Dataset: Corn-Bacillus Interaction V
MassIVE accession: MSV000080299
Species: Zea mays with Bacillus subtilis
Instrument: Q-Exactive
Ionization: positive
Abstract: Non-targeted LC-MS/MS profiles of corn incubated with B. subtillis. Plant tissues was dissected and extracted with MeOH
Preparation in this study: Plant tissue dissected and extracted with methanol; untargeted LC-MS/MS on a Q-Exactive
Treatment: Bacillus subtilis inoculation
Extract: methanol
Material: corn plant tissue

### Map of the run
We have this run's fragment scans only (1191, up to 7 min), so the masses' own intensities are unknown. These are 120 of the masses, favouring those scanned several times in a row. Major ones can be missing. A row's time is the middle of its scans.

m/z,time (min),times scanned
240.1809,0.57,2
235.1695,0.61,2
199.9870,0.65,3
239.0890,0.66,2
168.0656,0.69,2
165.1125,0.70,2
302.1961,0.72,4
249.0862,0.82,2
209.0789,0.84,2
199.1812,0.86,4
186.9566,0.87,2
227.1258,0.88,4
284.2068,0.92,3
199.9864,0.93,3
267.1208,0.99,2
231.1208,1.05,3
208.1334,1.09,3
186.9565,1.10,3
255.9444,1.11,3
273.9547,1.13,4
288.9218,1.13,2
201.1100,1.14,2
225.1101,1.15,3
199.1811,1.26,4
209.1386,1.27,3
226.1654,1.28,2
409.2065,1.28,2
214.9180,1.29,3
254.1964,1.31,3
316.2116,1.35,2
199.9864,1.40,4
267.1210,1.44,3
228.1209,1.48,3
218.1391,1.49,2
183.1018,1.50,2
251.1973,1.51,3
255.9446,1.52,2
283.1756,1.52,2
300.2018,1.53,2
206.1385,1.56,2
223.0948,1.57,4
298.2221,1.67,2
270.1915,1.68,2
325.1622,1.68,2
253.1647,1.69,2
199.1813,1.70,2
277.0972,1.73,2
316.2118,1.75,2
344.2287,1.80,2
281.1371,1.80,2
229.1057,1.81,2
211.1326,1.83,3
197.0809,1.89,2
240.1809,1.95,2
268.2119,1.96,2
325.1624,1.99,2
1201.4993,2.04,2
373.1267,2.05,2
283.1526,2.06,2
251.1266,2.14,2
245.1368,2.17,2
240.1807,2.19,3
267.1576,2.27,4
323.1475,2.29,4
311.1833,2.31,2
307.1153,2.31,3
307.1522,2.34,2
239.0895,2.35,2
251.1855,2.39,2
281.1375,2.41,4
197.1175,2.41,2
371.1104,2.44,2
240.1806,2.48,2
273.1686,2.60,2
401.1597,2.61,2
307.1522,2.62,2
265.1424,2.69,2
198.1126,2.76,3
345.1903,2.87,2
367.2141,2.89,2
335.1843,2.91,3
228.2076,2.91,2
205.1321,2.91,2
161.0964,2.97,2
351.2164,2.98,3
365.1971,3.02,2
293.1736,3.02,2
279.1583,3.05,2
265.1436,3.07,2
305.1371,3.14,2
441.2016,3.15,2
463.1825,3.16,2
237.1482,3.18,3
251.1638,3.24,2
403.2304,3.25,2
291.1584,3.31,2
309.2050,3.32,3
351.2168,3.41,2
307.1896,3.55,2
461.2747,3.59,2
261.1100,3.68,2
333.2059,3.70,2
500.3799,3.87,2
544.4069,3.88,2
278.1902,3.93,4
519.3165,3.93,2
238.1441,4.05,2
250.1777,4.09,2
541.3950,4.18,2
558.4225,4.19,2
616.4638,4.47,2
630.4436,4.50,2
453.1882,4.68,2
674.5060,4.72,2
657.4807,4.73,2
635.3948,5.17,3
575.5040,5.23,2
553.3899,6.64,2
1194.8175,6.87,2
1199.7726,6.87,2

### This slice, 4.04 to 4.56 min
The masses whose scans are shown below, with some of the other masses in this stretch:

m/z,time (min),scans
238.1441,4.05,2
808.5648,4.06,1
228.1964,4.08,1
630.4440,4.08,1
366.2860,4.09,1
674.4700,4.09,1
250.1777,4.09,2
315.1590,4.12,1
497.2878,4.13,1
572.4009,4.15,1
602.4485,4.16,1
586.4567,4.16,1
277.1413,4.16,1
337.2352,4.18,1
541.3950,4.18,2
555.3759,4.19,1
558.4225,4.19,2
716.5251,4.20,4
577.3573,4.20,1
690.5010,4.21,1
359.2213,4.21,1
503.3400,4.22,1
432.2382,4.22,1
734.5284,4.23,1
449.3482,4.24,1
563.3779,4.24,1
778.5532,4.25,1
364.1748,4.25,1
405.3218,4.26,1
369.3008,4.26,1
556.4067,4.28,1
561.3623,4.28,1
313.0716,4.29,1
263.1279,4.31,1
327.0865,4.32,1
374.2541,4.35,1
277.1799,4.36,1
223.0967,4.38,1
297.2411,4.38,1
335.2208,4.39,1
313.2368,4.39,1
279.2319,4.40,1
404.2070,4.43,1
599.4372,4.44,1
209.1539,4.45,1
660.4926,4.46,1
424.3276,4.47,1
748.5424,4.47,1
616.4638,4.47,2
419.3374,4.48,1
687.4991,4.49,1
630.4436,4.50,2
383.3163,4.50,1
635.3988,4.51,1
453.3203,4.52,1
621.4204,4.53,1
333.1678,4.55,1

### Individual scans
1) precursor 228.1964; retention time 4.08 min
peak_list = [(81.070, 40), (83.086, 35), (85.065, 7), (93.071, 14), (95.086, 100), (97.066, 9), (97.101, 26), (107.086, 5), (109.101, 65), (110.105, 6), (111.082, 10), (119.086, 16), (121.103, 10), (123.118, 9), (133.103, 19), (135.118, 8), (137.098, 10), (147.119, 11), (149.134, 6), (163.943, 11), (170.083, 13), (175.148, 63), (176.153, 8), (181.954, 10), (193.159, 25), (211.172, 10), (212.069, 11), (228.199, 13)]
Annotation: Composition C13H26NO2+; not identified further. (p = 1.00). Class: Fatty Acyls.
Peaks:
- 81.070 C6H9+
- 83.086 C6H11+
- 85.065 C5H9O+
- 93.071 C7H9+
- 95.086 C7H11+
- 97.101 C7H13+
- 107.086 C8H11+
- 109.101 C8H13+
- 119.086 C9H11+
- 175.148 C13H19+ (2 H2O + NH3 lost)
- 193.159 C13H21O+ (H2O + NH3 lost)

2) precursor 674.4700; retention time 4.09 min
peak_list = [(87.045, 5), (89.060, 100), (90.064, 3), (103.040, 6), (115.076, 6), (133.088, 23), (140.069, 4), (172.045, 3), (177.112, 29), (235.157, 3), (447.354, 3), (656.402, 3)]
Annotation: Likely formula C32H64O13 ([M+NH4]+, ion C32H68NO13+). (p = 0.92).
Possible structures for C32H64O13 [M+NH4]+ (probability):
- CCCCCCCCOCCOCCOCCOCCOCCOCCOCCOCCOCCOCCOCCOC(C)=O, p=7%
- CCCCCCOCCOCCOCCOCCOCCOCCOCCOCCOCCOCCOCC(=O)OC(C)(C)C, p=4%
- CCCCCCCCOCCOCCOCCOCCOCCOCCOCCOCCOCCOCCOCCC(=O)OC, p=4%
- CCCCCCCCCC(=O)OCCOCCOCCOCCOCCOCCOCCOCCOCCOCCOCCO, p=3%
- CCCCCCCCCCOCCOCCOCCOCCOCCOCCOCCOCCOCCOCCOCC(=O)O, p=3%
- other, p=79%
Peaks:
- 87.045 C4H7O2+
- 89.060 C4H9O2+
- 103.040 C4H7O3+
- 115.076 C6H11O2+
- 177.112 C8H17O4+

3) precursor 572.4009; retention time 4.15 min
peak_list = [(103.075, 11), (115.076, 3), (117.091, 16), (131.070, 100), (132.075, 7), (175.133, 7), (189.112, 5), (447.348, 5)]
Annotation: Likely formula C27H54O11 ([M+NH4]+, ion C27H58NO11+). (p = 0.99). Class: Organooxygen compounds.
Possible structures for C27H54O11 [M+NH4]+ (probability):
- CC(O)COC(C)COC(C)COC(C)COC(C)COC(C)COC(C)COC(C)COC(C)C(=O)O (in silico), p=21%
- CC(O)COC(C)COC(C)COC(C)C(=O)OC(C)COC(C)COC(C)COC(C)COC(C)CO, p=6%
- CC(O)COC(C)COC(C)COC(C)COC(C)COC(C)COC(C)COC(C)COCCC(=O)O, p=4%
- other, p=69%
Peaks:
- 103.075 C5H11O2+
- 117.091 C6H13O2+
- 131.070 C6H11O3+
- 175.133 C9H19O3+
- 189.112 C9H17O4+

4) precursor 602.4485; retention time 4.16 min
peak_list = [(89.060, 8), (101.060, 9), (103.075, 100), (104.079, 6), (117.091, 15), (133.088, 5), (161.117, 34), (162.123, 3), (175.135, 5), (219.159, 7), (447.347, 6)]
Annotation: Likely formula C29H60O11 ([M+NH4]+, ion C29H64NO11+). (p = 0.97). Class: Organooxygen compounds.
Possible structures for C29H60O11 [M+NH4]+ (probability):
- CC(O)COC(C)COC(C)COC(C)COC(C)COC(C)COC(C)COC(C)COC(C)COCCO (in silico), p=12%
- CCOCC(O)COC(C)COC(C)COC(C)COC(C)COC(C)COC(C)COC(C)COC(C)CO, p=5%
- CC(CO)OCC(C)OCC(C)OCC(C)OCC(C)OCC(C)OCC(C)OCC(C)OCC(C)OCCO (in silico), p=4%
- other, p=79%
Peaks:
- 89.060 C4H9O2+
- 101.060 C5H9O2+
- 103.075 C5H11O2+
- 117.091 C6H13O2+
- 161.117 C8H17O3+
- 219.159 C11H23O4+

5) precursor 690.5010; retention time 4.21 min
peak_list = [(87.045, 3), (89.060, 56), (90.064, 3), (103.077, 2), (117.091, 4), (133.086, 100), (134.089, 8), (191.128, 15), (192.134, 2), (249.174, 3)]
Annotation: Likely formula C33H68O13 ([M+NH4]+, ion C33H72NO13+). (p = 0.91). Class: Organooxygen compounds.
Peaks:
- 89.060 C4H9O2+
- 117.091 C6H13O2+
- 133.086 C6H13O3+
- 191.128 C9H19O4+

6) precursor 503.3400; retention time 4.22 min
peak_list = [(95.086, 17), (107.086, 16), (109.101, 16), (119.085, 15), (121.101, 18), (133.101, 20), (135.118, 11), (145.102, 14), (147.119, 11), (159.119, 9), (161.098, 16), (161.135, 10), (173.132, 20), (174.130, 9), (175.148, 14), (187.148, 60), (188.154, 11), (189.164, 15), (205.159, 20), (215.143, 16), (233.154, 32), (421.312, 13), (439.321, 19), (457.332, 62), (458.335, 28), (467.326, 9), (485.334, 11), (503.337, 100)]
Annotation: Likely formula C30H46O6 ([M+H]+, ion C30H47O6+). (p = 0.95). Class: Prenol lipids.
Peaks:
- 95.086 C7H11+
- 107.086 C8H11+
- 109.101 C8H13+
- 119.085 C9H11+
- 121.101 C9H13+
- 133.101 C10H13+
- 145.102 C11H13+
- 173.132 C13H17+
- 175.148 C13H19+
- 187.148 C14H19+
- 189.164 C14H21+
- 205.159 C14H21O+
- 215.143 C15H19O+
- 233.154 C15H21O2+
- 421.312 C29H41O2+
- 439.321 C29H43O3+ (CH2O2 + H2O lost)
- 457.332 C29H45O4+ (CH2O2 lost)
- 503.337 precursor

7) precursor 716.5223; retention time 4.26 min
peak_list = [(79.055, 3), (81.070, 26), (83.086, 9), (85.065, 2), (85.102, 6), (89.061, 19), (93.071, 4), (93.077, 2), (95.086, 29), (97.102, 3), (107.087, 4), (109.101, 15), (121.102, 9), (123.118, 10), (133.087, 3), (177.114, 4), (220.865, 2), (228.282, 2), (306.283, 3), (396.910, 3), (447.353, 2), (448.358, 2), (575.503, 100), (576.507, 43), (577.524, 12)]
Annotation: Fragments are those of a phosphatidylethanolamine. Mass fits PE 34:2, C39H74NO8P, as [M+H]+.
Peaks:
- 81.070 C6H9+
- 83.086 C6H11+
- 85.102 C6H13+
- 93.071 C7H9+
- 95.086 C7H11+
- 109.101 C8H13+
- 121.102 C9H13+
- 575.503 C37H67O4+

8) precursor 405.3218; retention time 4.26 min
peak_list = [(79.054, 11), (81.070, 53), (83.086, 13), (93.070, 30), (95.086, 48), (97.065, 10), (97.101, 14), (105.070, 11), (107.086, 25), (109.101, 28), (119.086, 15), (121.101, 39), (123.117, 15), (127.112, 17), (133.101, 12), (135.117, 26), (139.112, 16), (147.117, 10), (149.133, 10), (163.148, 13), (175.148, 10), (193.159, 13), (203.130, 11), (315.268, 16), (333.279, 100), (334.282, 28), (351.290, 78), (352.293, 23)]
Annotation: Likely formula C22H44O6 ([M+H]+, ion C22H45O6+). (p = 0.99). Class: Fatty Acyls.
Possible structures for C22H44O6 [M+H]+ (probability):
- CCCCCCCC(O)C(O)CCC(O)C(O)CCCCCCCCC(=O)O (in silico), p=7%
- 3,5,10,14,15-pentahydroxy-12,16-dimethylicosan-2-one, CCCCC(C)C(O)C(O)CC(C)CC(O)CCCCC(O)CC(O)C(C)=O, p=7%
- 9,10,12,13-tetrahydroxydocosanoic acid, CCCCCCCCCC(O)C(O)CC(O)C(O)CCCCCCCC(=O)O, p=7%
- other, p=79%
Peaks:
- 79.054 C6H7+
- 81.070 C6H9+
- 83.086 C6H11+
- 93.070 C7H9+
- 95.086 C7H11+
- 97.065 C6H9O+
- 97.101 C7H13+
- 105.070 C8H9+
- 107.086 C8H11+
- 109.101 C8H13+
- 119.086 C9H11+
- 121.101 C9H13+
- 123.117 C9H15+
- 127.112 C8H15O+
- 133.101 C10H13+
- 135.117 C10H15+
- 139.112 C9H15O+
- 147.117 C11H15+
- 149.133 C11H17+
- 163.148 C12H19+
- 175.148 C13H19+
- 193.159 C13H21O+
- 315.268 C22H35O+
- 333.279 C22H37O2+
- 351.290 C22H39O3+ (3 H2O lost)

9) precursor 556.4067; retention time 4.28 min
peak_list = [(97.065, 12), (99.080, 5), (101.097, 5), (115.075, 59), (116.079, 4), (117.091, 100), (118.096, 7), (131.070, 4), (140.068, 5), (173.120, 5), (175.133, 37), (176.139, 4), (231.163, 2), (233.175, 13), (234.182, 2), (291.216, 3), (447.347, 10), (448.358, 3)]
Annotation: Likely formula C27H54O10 ([M+NH4]+, ion C27H58NO10+). (p = 0.95).
Peaks:
- 97.065 C6H9O+
- 99.080 C6H11O+
- 115.075 C6H11O2+
- 117.091 C6H13O2+
- 175.133 C9H19O3+
- 233.175 C12H25O4+

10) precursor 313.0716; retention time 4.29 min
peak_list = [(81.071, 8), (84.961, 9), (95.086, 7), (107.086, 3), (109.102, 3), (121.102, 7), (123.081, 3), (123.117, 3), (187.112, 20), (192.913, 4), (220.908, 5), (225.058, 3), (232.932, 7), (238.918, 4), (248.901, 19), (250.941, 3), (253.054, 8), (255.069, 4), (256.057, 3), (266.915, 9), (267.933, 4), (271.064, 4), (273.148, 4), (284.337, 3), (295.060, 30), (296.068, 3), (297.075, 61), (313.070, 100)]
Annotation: Losses from the precursor: H2O to 295.060. Low-mass fragments fit 107.086 C8H11+, 95.086 C7H11+, 81.071 C6H9+.

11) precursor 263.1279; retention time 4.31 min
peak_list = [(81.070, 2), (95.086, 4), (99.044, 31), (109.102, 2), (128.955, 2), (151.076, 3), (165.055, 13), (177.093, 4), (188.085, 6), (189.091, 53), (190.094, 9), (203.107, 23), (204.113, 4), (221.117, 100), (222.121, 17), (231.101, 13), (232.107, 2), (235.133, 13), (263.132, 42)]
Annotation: Composition C15H19O4+; not identified further. (p = 1.00).
Peaks:
- 95.086 C7H11+
- 99.044 C5H7O2+
- 165.055 C9H9O3+ (C6H10O lost)
- 189.091 C12H13O2+ (C3H6O2 lost)
- 203.107 C13H15O2+ (C2H4O2 lost)
- 221.117 C13H17O3+ (C2H2O lost)
- 231.101 C14H15O3+ (CH4O lost)
- 235.133 C14H19O3+ (CO lost)

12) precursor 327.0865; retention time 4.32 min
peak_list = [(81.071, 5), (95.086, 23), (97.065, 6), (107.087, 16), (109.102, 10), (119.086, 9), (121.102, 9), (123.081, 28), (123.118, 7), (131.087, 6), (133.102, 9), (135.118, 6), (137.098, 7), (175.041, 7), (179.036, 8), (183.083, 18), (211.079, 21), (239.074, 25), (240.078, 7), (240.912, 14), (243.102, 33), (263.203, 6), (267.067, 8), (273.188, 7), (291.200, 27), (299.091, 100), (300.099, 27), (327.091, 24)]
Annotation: Ion formula probably C18H15O6+.

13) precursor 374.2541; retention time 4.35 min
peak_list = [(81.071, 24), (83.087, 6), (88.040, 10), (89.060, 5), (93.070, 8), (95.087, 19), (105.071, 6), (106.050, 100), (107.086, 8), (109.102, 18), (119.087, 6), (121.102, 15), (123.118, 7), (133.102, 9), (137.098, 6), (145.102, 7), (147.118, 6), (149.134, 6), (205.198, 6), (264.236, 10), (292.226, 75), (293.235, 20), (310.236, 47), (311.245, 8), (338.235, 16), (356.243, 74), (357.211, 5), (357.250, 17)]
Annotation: Likely formula C19H35NO6 ([M+H]+, ion C19H36NO6+). (p = 0.98).
Possible structures for C19H35NO6 [M+H]+ (probability):
- O=C(O)CCCCCCCCCCCCCCC(=O)NC(CO)C(=O)O (in silico), p=20%
- other, p=80%
Peaks:
- 81.071 C6H9+
- 88.040 C3H6NO2+
- 89.060 C4H9O2+
- 93.070 C7H9+
- 106.050 C3H8NO3+
- 107.086 C8H11+
- 109.102 C8H13+
- 121.102 C9H13+
- 145.102 C11H13+
- 292.226 C18H30NO2+
- 293.235 C18H31NO2+•
- 356.243 C19H34NO5+ (H2O lost)

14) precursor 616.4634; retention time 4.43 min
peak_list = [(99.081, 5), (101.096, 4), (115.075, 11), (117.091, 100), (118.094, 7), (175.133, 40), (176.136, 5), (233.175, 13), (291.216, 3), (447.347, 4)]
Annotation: [M+NH4]+ of C30H62O11: PPG (10), CC(O)COC(C)COC(C)COC(C)COC(C)COC(C)COC(C)COC(C)COC(C)COC(C)CO, or an isomer much like it. (p = 0.94). Class: Organooxygen compounds.
Possible structures for C30H62O11 [M+NH4]+ (probability):
- PPG (10), CC(O)COC(C)COC(C)COC(C)COC(C)COC(C)COC(C)COC(C)COC(C)COC(C)CO, p=48%
- CC(O)COC(C)COC(C)COC(C)COC(C)COCC(C)OCC(C)OCC(C)OCC(C)OCC(C)O, p=10%
- other, p=42%
Peaks:
- 99.081 C6H11O+
- 101.096 C6H13O+
- 115.075 C6H11O2+
- 117.091 C6H13O2+
- 175.133 C9H19O3+
- 233.175 C12H25O4+

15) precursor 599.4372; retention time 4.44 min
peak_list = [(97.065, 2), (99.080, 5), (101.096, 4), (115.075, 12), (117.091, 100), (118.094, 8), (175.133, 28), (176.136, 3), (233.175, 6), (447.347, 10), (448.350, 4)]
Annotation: Appears at about the same time as scan 14, and together they fit one molecule, C30H62O11, as [M+NH4]+ there and [M+H]+ here. [M+H]+ of C30H62O11; best candidate, uncertain: PPG (10), CC(O)COC(C)COC(C)COC(C)COC(C)COC(C)COC(C)COC(C)COC(C)COC(C)CO. (p = 0.50). Class: Organooxygen compounds.
Possible structures for C30H62O11 [M+H]+ (probability):
- PPG (10), CC(O)COC(C)COC(C)COC(C)COC(C)COC(C)COC(C)COC(C)COC(C)COC(C)CO, p=50%
- CC(O)COC(C)COC(C)COC(C)COC(C)COCC(C)OCC(C)OCC(C)OCC(C)OCC(C)O, p=9%
- other, p=41%
Peaks:
- 99.080 C6H11O+
- 115.075 C6H11O2+
- 117.091 C6H13O2+
- 175.133 C9H19O3+
- 233.175 C12H25O4+

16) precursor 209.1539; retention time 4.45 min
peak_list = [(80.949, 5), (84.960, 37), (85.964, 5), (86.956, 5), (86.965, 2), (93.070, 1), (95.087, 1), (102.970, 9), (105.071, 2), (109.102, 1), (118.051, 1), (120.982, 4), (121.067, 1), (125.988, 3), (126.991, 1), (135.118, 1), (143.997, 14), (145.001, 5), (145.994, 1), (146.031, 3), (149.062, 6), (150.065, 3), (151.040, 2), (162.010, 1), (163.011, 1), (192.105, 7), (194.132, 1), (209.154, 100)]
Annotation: Ion formula probably C13H21O2+. Another ion of the same compound would help confirm this.

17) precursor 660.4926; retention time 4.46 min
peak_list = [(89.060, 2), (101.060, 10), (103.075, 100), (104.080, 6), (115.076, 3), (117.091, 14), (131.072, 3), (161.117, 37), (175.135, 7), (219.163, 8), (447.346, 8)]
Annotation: Likely formula C32H66O12 ([M+NH4]+, ion C32H70NO12+). (p = 0.90). Class: Organooxygen compounds.
Possible structures for C32H66O12 [M+NH4]+ (probability):
- CC(O)COC(C)COC(C)COC(C)COC(C)COC(C)COC(C)COC(C)COC(C)COC(C)COCCO (in silico), p=8%
- CC(CO)OCC(C)OCC(C)OCC(C)OCC(C)OCC(C)OCC(C)OCC(C)OCC(C)OCC(C)OCCO (in silico), p=4%
- CCOCC(O)COC(C)COC(C)COC(C)COC(C)COC(C)COC(C)COC(C)COC(C)COC(C)CO, p=4%
- COCCOCCOC(C)COC(C)COC(C)COC(C)COC(C)COC(C)COC(C)COC(C)COCCOC (in silico), p=3%
- other, p=81%
Peaks:
- 101.060 C5H9O2+
- 103.075 C5H11O2+
- 117.091 C6H13O2+
- 161.117 C8H17O3+

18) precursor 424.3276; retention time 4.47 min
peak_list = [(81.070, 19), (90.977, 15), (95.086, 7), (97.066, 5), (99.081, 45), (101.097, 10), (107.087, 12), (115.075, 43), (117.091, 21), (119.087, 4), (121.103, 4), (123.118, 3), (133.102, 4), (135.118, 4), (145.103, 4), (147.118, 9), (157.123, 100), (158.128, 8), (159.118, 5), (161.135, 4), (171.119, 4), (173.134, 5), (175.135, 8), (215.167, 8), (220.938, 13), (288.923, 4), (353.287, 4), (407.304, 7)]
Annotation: Likely formula C21H42O7 ([M+NH4]+, ion C21H46NO7+). (p = 0.94). Class: Organooxygen compounds.
Possible structures for C21H42O7 [M+NH4]+ (probability):
- C=CCOCC(C)OCC(C)OCC(C)OCC(C)OCC(C)OCC(C)O, p=41%
- other, p=59%
Peaks:
- 81.070 C6H9+
- 95.086 C7H11+
- 97.066 C6H9O+
- 99.081 C6H11O+
- 115.075 C6H11O2+
- 117.091 C6H13O2+
- 135.118 C10H15+
- 157.123 C9H17O2+

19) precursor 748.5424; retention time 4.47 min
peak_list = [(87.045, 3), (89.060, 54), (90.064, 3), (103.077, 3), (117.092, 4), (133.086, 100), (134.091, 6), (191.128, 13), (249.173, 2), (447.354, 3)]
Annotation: Ion formula probably C36H78NO14+. (p = 0.53). Class: Organooxygen compounds.
Peaks:
- 89.060 C4H9O2+
- 133.086 C6H13O3+
- 191.128 C9H19O4+

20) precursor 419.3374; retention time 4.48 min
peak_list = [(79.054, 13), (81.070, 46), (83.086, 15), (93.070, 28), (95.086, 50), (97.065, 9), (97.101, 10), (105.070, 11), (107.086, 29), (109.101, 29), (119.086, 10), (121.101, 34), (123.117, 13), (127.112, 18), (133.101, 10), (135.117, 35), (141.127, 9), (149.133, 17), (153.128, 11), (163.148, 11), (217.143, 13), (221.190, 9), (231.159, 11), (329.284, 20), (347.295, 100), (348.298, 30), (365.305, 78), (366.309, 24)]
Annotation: Tentative formulas, best first: C23H47O6+ 0.75. Top candidate: [M+H]+ of C23H46O6. Assuming C23H47O6+: fragments: 365.305 C23H41O3+, 347.295 C23H39O2+, 329.284 C23H37O+, 231.159 C12H23O4+, 221.190 C15H25O+, 217.143 C11H21O4+, 163.148 C12H19+, 153.128 C10H17O+, 149.133 C11H17+, 141.127 C9H17O+, 135.117 C10H15+, 133.101 C10H13+, 127.112 C8H15O+, 123.117 C9H15+, 121.101 C9H13+, 119.086 C9H11+, 109.101 C8H13+, 107.086 C8H11+, 105.070 C8H9+, 97.101 C7H13+, 97.065 C6H9O+, 95.086 C7H11+, 93.070 C7H9+, 83.086 C6H11+, 81.070 C6H9+, 79.054 C6H7+. Losses from the precursor: 3 H2O to 365.305.

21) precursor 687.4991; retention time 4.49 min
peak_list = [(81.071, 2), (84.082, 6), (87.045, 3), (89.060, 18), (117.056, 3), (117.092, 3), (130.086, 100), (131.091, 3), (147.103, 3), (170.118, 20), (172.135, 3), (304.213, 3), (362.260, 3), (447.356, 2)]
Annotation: Ion formula probably C38H72O8P+. This scan alone may not settle the call. Much of the strong signal is not assigned to this ion.

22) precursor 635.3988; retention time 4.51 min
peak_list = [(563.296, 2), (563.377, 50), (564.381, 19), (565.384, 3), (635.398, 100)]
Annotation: Likely formula C30H60O12 ([M+Na]+, ion C30H60NaO12+). Another ion of the same compound would help confirm this. (p = 0.90)

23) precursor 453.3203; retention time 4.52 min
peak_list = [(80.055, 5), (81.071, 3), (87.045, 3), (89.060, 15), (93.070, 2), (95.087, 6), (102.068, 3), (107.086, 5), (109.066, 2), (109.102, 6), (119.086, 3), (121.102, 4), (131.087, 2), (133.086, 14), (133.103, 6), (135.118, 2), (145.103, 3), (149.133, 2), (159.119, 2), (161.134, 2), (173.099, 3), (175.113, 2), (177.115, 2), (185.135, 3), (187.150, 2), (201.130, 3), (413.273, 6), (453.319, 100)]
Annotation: Low-mass fragments fit 149.133 C11H17+, 133.086 C6H13O3+, 121.102 C9H13+, 109.066 C7H9O+, 107.086 C8H11+, 93.070 C7H9+, 89.060 C4H9O2+, 87.045 C4H7O2+, 81.071 C6H9+.

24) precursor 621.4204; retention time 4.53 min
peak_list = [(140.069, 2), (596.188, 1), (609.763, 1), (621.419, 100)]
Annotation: Elutes with scan 14, and the two masses fit one molecule, C30H62O11, as [M+NH4]+ there and [M+Na]+ here. That would make the ion C30H62NaO11+.

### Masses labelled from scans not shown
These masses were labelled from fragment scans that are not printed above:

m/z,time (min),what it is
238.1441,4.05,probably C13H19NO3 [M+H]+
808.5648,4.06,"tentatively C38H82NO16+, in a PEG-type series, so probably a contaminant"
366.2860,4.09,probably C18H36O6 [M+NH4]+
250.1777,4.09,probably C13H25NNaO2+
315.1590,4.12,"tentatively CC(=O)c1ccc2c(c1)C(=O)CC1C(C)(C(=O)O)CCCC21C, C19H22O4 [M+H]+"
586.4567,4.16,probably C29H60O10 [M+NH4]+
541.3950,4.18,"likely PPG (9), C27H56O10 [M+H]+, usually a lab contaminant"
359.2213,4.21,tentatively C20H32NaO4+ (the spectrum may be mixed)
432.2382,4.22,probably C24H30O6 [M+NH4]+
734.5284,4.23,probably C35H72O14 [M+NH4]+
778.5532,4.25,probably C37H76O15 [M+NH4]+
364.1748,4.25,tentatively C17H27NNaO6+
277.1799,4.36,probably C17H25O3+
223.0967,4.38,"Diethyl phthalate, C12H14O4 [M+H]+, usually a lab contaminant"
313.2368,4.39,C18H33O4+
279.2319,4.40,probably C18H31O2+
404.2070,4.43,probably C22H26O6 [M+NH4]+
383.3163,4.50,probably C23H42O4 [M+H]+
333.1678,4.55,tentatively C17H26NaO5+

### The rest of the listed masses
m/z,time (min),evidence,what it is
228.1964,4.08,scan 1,C13H26NO2+
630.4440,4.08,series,"likely a PEG-type polymer or detergent, one of a series with steps of C2H4O"
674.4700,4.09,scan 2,"probably C32H64O13 [M+NH4]+, in a PEG-type series, so probably a contaminant"
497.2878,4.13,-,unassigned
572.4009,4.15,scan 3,probably C27H54O11 [M+NH4]+
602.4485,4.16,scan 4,probably C29H60O11 [M+NH4]+
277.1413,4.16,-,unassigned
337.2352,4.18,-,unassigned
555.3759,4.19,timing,probably [M+H]+ of the molecule that gives 572.4009 (C27H54O11)
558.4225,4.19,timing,"probably [M+NH4]+ of the molecule that gives 541.3950 (likely PPG (9)), usually a lab contaminant"
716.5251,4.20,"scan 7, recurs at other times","PE 34:2, C39H74NO8P [M+H]+ (perhaps background, or a peak's tail)"
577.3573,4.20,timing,probably [M+Na]+ of the molecule that gives 572.4009 (C27H54O11)
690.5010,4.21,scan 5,probably C33H68O13 [M+NH4]+
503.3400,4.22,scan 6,probably C30H46O6 [M+H]+
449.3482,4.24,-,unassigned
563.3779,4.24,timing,"probably [M+Na]+ of the molecule that gives 541.3950 (likely PPG (9)), usually a lab contaminant"
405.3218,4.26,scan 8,probably C22H44O6 [M+H]+
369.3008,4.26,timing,probably [M+H-2H2O]+ of the molecule that gives 405.3218 (C22H44O6)
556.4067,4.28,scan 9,probably C27H54O10 [M+NH4]+
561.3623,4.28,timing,probably [M+Na]+ of the molecule that gives 556.4067 (C27H54O10)
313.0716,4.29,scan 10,unassigned
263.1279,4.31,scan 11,C15H19O4+
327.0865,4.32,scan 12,tentatively C18H15O6+
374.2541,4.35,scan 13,probably C19H35NO6 [M+H]+
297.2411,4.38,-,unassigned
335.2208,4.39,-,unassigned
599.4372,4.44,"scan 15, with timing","probably [M+H]+ of the molecule that gives 616.4638 (PPG (10) or an isomer), usually a lab contaminant"
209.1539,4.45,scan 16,tentatively C13H21O2+
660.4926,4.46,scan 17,probably C32H66O12 [M+NH4]+
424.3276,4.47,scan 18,probably C21H42O7 [M+NH4]+
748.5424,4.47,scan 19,tentatively C36H78NO14+
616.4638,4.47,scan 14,"PPG (10) or an isomer, C30H62O11 [M+NH4]+, usually a lab contaminant"
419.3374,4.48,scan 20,unassigned
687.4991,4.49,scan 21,tentatively C38H72O8P+ (the spectrum may be mixed)
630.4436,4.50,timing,probably [M+NH4]+ of the molecule that gives 635.3988 (C30H60O12)
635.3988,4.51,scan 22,probably C30H60O12 [M+Na]+
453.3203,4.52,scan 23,unassigned
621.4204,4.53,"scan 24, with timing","probably [M+Na]+ of the molecule that gives 616.4638 (PPG (10) or an isomer), usually a lab contaminant"

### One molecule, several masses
- At 4.15 min, 3 masses probably come from one molecule, C27H54O11: 572.4009 [M+NH4]+, 555.3759 [M+H]+ and 577.3573 [M+Na]+.
- At 4.18 min, 3 masses probably come from one molecule, likely PPG (9) (C27H56O10), usually a lab contaminant: 541.3950 [M+H]+, 563.3779 [M+Na]+ and 558.4225 [M+NH4]+.
- At 4.26 min, 2 masses probably come from one molecule, C22H44O6: 405.3218 [M+H]+ and 369.3008 [M+H-2H2O]+.
- At 4.28 min, 2 masses probably come from one molecule, C27H54O10: 556.4067 [M+NH4]+ and 561.3623 [M+Na]+.
- At 4.47 min, 3 masses probably come from one molecule, PPG (10) or an isomer (C30H62O11), usually a lab contaminant: 616.4638 [M+NH4]+, 599.4372 [M+H]+ and 621.4204 [M+Na]+.
- At 4.51 min, 2 masses probably come from one molecule, C30H60O12: 635.3988 [M+Na]+ and 630.4436 [M+NH4]+.